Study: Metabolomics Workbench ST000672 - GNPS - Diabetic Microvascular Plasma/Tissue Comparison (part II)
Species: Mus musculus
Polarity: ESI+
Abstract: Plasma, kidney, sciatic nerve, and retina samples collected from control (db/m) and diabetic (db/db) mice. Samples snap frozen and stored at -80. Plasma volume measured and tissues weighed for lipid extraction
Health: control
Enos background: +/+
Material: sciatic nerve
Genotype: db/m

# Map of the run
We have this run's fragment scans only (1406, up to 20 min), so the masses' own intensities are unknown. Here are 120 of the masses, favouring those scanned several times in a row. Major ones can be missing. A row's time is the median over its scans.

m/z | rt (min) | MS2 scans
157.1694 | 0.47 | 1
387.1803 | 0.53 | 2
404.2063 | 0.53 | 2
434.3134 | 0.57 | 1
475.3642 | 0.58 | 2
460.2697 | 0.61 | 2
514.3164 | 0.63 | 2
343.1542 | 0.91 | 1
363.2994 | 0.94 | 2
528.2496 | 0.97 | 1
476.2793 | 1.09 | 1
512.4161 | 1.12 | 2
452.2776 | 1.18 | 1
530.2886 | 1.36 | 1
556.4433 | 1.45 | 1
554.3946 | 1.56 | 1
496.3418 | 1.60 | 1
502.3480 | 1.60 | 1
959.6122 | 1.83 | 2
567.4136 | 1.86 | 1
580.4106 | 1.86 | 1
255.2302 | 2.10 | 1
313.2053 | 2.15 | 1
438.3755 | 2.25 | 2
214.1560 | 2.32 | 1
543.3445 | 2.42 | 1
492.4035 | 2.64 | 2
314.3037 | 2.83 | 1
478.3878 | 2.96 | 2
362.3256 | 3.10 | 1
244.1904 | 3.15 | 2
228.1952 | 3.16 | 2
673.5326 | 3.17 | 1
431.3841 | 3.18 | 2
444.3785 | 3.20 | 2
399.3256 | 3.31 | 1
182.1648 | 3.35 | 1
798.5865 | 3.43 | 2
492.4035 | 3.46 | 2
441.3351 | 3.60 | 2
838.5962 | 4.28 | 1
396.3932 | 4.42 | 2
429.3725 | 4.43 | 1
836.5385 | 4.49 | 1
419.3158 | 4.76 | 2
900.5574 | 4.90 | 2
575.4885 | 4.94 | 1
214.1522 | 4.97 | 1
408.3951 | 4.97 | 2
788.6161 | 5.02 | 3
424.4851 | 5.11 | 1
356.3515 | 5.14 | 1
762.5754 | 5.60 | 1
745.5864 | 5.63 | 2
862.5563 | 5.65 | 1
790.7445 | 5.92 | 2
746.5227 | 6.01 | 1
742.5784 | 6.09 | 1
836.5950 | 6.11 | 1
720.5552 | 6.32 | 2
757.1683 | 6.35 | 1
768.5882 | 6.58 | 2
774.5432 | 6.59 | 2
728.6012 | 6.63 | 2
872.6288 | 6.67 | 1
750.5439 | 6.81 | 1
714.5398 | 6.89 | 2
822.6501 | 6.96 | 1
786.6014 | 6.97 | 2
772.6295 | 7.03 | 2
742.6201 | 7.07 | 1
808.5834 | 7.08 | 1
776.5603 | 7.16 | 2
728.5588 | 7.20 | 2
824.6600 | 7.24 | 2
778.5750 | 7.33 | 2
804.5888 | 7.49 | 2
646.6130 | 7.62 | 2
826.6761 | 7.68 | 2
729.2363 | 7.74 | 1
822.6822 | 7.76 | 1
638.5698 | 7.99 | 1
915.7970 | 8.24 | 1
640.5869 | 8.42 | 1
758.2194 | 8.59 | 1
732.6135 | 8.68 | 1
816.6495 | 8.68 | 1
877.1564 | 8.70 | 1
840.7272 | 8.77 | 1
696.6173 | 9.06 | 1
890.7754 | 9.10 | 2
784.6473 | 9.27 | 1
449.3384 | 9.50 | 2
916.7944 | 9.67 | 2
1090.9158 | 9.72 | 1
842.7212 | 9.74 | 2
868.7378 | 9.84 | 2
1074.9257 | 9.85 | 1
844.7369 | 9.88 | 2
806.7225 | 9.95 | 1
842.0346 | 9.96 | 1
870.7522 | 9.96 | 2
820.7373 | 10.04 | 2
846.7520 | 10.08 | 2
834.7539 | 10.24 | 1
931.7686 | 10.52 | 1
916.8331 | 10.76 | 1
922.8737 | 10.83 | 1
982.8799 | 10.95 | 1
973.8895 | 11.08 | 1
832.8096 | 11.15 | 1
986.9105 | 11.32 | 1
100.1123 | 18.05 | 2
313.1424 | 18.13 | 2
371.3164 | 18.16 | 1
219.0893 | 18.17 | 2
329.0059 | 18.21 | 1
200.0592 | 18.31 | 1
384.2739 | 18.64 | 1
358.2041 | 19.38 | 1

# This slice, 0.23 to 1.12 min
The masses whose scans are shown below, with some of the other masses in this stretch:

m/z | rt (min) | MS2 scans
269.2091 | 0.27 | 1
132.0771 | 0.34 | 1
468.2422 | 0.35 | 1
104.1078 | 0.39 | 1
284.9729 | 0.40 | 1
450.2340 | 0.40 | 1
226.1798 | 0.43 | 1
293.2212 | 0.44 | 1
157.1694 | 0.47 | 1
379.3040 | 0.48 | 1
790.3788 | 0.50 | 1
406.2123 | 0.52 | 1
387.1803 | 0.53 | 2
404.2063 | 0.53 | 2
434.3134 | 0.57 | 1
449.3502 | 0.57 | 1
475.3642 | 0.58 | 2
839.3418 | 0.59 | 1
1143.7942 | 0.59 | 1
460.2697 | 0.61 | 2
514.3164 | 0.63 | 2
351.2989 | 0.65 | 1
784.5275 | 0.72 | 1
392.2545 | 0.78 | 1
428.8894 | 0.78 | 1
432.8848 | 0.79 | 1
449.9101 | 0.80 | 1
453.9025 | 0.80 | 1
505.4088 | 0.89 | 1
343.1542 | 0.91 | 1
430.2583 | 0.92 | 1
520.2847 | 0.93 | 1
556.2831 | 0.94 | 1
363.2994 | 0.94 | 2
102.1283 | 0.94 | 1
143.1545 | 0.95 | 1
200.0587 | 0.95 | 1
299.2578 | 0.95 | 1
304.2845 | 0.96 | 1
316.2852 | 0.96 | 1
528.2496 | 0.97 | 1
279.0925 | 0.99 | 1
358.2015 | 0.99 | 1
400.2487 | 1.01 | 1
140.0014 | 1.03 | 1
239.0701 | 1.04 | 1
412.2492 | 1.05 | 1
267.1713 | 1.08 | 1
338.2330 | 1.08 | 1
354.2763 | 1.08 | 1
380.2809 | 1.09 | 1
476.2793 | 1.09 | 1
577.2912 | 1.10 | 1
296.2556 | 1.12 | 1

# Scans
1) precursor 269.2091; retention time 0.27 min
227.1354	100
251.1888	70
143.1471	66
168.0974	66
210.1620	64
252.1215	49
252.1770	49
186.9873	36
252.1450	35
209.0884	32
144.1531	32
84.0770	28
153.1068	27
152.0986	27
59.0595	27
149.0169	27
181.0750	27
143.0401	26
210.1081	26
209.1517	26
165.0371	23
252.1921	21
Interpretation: Fragments with one fitting formula: 59.0595 C2H7N2+.

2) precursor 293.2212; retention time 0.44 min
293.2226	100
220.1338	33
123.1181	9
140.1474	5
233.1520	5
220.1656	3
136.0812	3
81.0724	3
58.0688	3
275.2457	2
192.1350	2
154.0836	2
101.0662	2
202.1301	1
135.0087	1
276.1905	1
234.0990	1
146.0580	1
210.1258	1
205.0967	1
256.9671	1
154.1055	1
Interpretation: Ion C17H29N2O2+, likely [M+H]+ of C17H28N2O2; structure open. A better scan would help confirm this. (p = 0.75).
Candidates for C17H28N2O2 [M+H]+, with the chance of each: endomide, CCN(CC)C(=O)C1C2C=CC(C2)C1C(=O)N(CC)CC, p=0.29 | CC1(C)CC(N2C(=O)C3CCCCC3C2=O)CC(C)(C)N1, p=0.17 | none of these, p=0.54

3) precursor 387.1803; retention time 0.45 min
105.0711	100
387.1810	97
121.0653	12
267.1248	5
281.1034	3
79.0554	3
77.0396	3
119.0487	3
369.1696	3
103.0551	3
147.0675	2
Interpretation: Ion C22H27O6+, likely [M+H]+ of C22H26O6; structure open. (p = 0.91).
Candidates for C22H26O6 [M+H]+, with the chance of each: Cc1ccc(C2OC3COC(c4ccc(C)cc4)OC3C(C(O)CO)O2)cc1, p=0.51 | Cc1ccc(C2OCC(C3OC(c4ccc(C)cc4)OC3C(O)CO)O2)cc1, p=0.05 | Cc1ccc(C2OCC(C(O)C(O)C3COC(c4ccc(C)cc4)O3)O2)cc1, p=0.04 | none of these, p=0.40

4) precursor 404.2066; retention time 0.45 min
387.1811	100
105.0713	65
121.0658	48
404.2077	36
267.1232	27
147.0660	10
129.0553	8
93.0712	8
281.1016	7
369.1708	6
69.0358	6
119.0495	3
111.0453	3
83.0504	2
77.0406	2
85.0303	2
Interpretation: Appears at about the same time as scan 3, and together they fit one molecule, C22H26O6, as [M+H]+ there and [M+NH4]+ here. The ion is then C22H30NO6+.
Candidates for C22H26O6 [M+NH4]+, with the chance of each: Cc1ccc(C2OC3COC(c4ccc(C)cc4)OC3C(C(O)CO)O2)cc1, p=0.47 | Cc1cccc(C2OC3COC(c4cccc(C)c4)OC3C(C(O)CO)O2)c1, p=0.06 | Cc1ccccc1C1OC2COC(c3ccccc3C)OC2C(C(O)CO)O1, p=0.05 | Cc1ccc(C2OCC(C3OC(c4ccc(C)cc4)OC3C(O)CO)O2)cc1, p=0.04 | none of these, p=0.38

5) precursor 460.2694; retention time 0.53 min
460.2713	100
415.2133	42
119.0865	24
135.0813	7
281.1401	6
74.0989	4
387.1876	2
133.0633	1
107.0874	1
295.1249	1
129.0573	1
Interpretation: Losses from the precursor: C2H7N to 415.2133. Ion formula probably C26H38NO6+. (p = 0.59)

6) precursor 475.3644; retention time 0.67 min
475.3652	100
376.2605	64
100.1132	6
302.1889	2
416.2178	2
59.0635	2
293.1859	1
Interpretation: Fragments with one fitting formula: 100.1132 C6H14N+. Formula candidates: C27H47N4O3+ 0.11.

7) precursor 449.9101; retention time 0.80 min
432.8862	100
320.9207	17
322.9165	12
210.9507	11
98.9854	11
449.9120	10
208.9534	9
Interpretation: Reads as inorganic or metal-containing ion. (p = 0.80)

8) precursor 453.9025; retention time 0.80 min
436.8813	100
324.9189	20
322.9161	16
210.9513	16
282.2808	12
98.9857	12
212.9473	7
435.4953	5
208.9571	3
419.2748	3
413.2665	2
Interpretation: Reads as inorganic or metal-containing ion. (p = 0.80)

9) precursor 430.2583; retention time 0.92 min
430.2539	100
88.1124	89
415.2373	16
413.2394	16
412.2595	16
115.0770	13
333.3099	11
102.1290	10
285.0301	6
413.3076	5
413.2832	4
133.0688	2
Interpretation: Fragments with one fitting formula: 102.1290 C6H16N+, 88.1124 C5H14N+. Formula candidates: C25H36NO5+ 0.16.

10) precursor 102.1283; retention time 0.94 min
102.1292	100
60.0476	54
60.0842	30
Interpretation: Ion formula probably C6H16N+.

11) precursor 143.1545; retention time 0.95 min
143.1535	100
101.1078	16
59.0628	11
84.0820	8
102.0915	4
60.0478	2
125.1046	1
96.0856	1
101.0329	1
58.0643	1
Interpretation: Losses from the precursor: C3H6 to 101.1078, C3H9N to 84.0820. Ion C8H19N2+, likely [M+H]+ of C8H18N2; structure open. (p = 0.87).
Candidates for C8H18N2 [M+H]+, with the chance of each: N,N'-di(propan-2-yl)ethene-1,2-diamine, CC(C)NC=CNC(C)C, p=0.06 | N,N'-di(propan-2-yl)ethanimidamide, CC(=NC(C)C)NC(C)C, p=0.06 | none of these, p=0.88

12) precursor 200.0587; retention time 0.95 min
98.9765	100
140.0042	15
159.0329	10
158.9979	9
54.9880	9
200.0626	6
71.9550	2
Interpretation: Reads as calcium adduct ion (CaC7H14NO3+). (p = 0.58)

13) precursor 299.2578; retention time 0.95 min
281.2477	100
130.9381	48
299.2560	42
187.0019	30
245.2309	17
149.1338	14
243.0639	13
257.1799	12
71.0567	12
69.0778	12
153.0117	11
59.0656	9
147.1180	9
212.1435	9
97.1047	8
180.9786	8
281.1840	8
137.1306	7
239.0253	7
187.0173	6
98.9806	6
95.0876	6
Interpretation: Losses from the precursor: H2O to 281.2477. Ion C18H35O3+, likely [M+H]+ of C18H34O3; structure open.

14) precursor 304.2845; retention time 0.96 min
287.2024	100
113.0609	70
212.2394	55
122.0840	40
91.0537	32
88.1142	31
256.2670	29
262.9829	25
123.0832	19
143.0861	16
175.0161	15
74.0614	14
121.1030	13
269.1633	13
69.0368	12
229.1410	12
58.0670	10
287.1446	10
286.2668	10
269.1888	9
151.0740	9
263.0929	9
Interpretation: Fragments with one fitting formula: 91.0537 C7H7+. Possible markers: 91.0537 (benzyl or tropylium).

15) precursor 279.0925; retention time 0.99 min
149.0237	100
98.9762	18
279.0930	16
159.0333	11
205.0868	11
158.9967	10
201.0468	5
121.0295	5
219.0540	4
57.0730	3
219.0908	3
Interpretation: Composition C18H16OP+; not identified further. Much of the strong signal is not assigned to this ion.

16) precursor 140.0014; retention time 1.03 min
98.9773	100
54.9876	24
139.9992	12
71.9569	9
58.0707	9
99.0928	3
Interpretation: Reads as inorganic or metal-containing ion. (p = 0.80)

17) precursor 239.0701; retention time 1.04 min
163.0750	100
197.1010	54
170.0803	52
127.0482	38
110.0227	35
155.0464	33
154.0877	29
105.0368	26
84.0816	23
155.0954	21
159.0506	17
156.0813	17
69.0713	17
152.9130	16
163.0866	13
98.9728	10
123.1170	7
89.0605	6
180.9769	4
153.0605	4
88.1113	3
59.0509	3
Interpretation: Fragments with one fitting formula: 89.0605 C4H9O2+, 84.0816 C5H10N+. Possible markers: 84.0816 (lysine or pipecolate immonium).

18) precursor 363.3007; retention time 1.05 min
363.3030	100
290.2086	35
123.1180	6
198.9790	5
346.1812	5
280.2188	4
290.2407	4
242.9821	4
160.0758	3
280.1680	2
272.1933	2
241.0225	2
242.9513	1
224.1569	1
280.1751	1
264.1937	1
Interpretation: Composition C22H39N2O2+; not identified further. A better scan would help confirm this.

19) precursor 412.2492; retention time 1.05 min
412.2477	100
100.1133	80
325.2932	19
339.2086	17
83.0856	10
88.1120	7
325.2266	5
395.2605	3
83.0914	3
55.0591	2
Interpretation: Fragments with one fitting formula: 100.1133 C6H14N+, 88.1120 C5H14N+, 83.0856 C6H11+.

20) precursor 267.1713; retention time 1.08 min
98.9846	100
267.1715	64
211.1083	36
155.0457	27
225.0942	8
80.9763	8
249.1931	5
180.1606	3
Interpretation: Tributyl phosphate, CCCCOP(=O)(OCCCC)OCCCC; C12H27O4P, [M+H]+. No standard was run. (p = 0.92).
Candidates for C12H27O4P [M+H]+, with the chance of each: Tributyl phosphate, CCCCOP(=O)(OCCCC)OCCCC, p=0.92 | none of these, p=0.08

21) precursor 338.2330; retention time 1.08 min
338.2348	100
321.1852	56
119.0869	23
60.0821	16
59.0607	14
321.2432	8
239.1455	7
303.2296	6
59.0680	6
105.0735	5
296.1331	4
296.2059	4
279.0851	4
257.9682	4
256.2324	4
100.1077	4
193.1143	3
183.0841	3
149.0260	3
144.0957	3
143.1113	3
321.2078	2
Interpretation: Fragments with one fitting formula: 119.0869 C9H11+, 59.0607 C2H7N2+.

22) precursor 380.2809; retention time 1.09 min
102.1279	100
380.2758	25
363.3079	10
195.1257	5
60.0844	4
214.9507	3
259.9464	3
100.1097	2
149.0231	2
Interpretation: Fragments with one fitting formula: 102.1279 C6H16N+. Formula candidates: C22H38NO4+ 0.22.

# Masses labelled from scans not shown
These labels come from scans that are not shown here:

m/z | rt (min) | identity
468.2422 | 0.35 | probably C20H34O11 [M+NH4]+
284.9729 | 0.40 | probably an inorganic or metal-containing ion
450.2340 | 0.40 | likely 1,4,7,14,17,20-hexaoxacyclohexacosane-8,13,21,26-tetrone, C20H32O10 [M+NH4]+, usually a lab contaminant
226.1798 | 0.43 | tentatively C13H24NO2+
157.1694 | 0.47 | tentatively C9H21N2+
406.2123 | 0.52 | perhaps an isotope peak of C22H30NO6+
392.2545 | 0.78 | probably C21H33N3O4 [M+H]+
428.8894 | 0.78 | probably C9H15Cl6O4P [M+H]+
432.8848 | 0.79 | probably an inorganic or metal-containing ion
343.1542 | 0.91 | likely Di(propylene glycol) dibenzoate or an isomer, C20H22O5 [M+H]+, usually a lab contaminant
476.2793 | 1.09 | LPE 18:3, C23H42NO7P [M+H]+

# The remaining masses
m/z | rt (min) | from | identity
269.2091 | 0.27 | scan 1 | unassigned
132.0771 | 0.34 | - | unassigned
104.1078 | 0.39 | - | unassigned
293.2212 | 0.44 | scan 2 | probably C17H28N2O2 [M+H]+
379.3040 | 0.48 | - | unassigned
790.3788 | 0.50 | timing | probably [2M+NH4]+ of the molecule that gives 387.1803 (C22H26O6)
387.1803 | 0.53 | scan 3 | probably C22H26O6 [M+H]+
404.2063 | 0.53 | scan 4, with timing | probably [M+NH4]+ of the molecule that gives 387.1803 (C22H26O6)
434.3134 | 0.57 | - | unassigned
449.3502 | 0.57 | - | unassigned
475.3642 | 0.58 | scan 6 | unassigned
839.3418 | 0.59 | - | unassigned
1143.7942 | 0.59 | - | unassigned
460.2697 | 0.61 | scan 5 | tentatively C26H38NO6+
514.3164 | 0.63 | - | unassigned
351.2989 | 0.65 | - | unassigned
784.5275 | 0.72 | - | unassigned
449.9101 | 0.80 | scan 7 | probably an inorganic or metal-containing ion
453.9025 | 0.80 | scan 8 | probably an inorganic or metal-containing ion
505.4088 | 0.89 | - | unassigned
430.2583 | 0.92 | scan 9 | unassigned
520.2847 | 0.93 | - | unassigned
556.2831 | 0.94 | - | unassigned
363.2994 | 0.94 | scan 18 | probably C22H39N2O2+
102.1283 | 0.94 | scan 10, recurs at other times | tentatively C6H16N+ (perhaps background, or a peak's tail)
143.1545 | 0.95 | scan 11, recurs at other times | probably C8H18N2 [M+H]+ (perhaps background, or a peak's tail)
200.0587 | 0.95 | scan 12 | probably a calcium adduct ion
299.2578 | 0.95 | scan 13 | probably C18H34O3 [M+H]+
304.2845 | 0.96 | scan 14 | unassigned
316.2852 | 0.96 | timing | probably [M+NH4]+ of the molecule that gives 299.2578 (C18H34O3)
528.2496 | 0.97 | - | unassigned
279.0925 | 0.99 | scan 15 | probably C18H16OP+ (the spectrum may be mixed)
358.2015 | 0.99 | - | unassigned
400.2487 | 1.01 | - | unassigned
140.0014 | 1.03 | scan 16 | probably an inorganic or metal-containing ion
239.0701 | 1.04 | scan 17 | unassigned
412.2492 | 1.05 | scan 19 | unassigned
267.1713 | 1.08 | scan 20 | Tributyl phosphate, C12H27O4P [M+H]+, usually a lab contaminant
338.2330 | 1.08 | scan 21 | unassigned
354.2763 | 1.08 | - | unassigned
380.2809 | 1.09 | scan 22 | unassigned
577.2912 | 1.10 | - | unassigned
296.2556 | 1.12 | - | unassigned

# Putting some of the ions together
- At 0.53 min, 3 masses probably come from one molecule, C22H26O6: 387.1803 [M+H]+, 404.2063 [M+NH4]+ and 790.3788 [2M+NH4]+.
- At 0.95 min, 2 masses probably come from one molecule, C18H34O3: 299.2578 [M+H]+ and 316.2852 [M+NH4]+.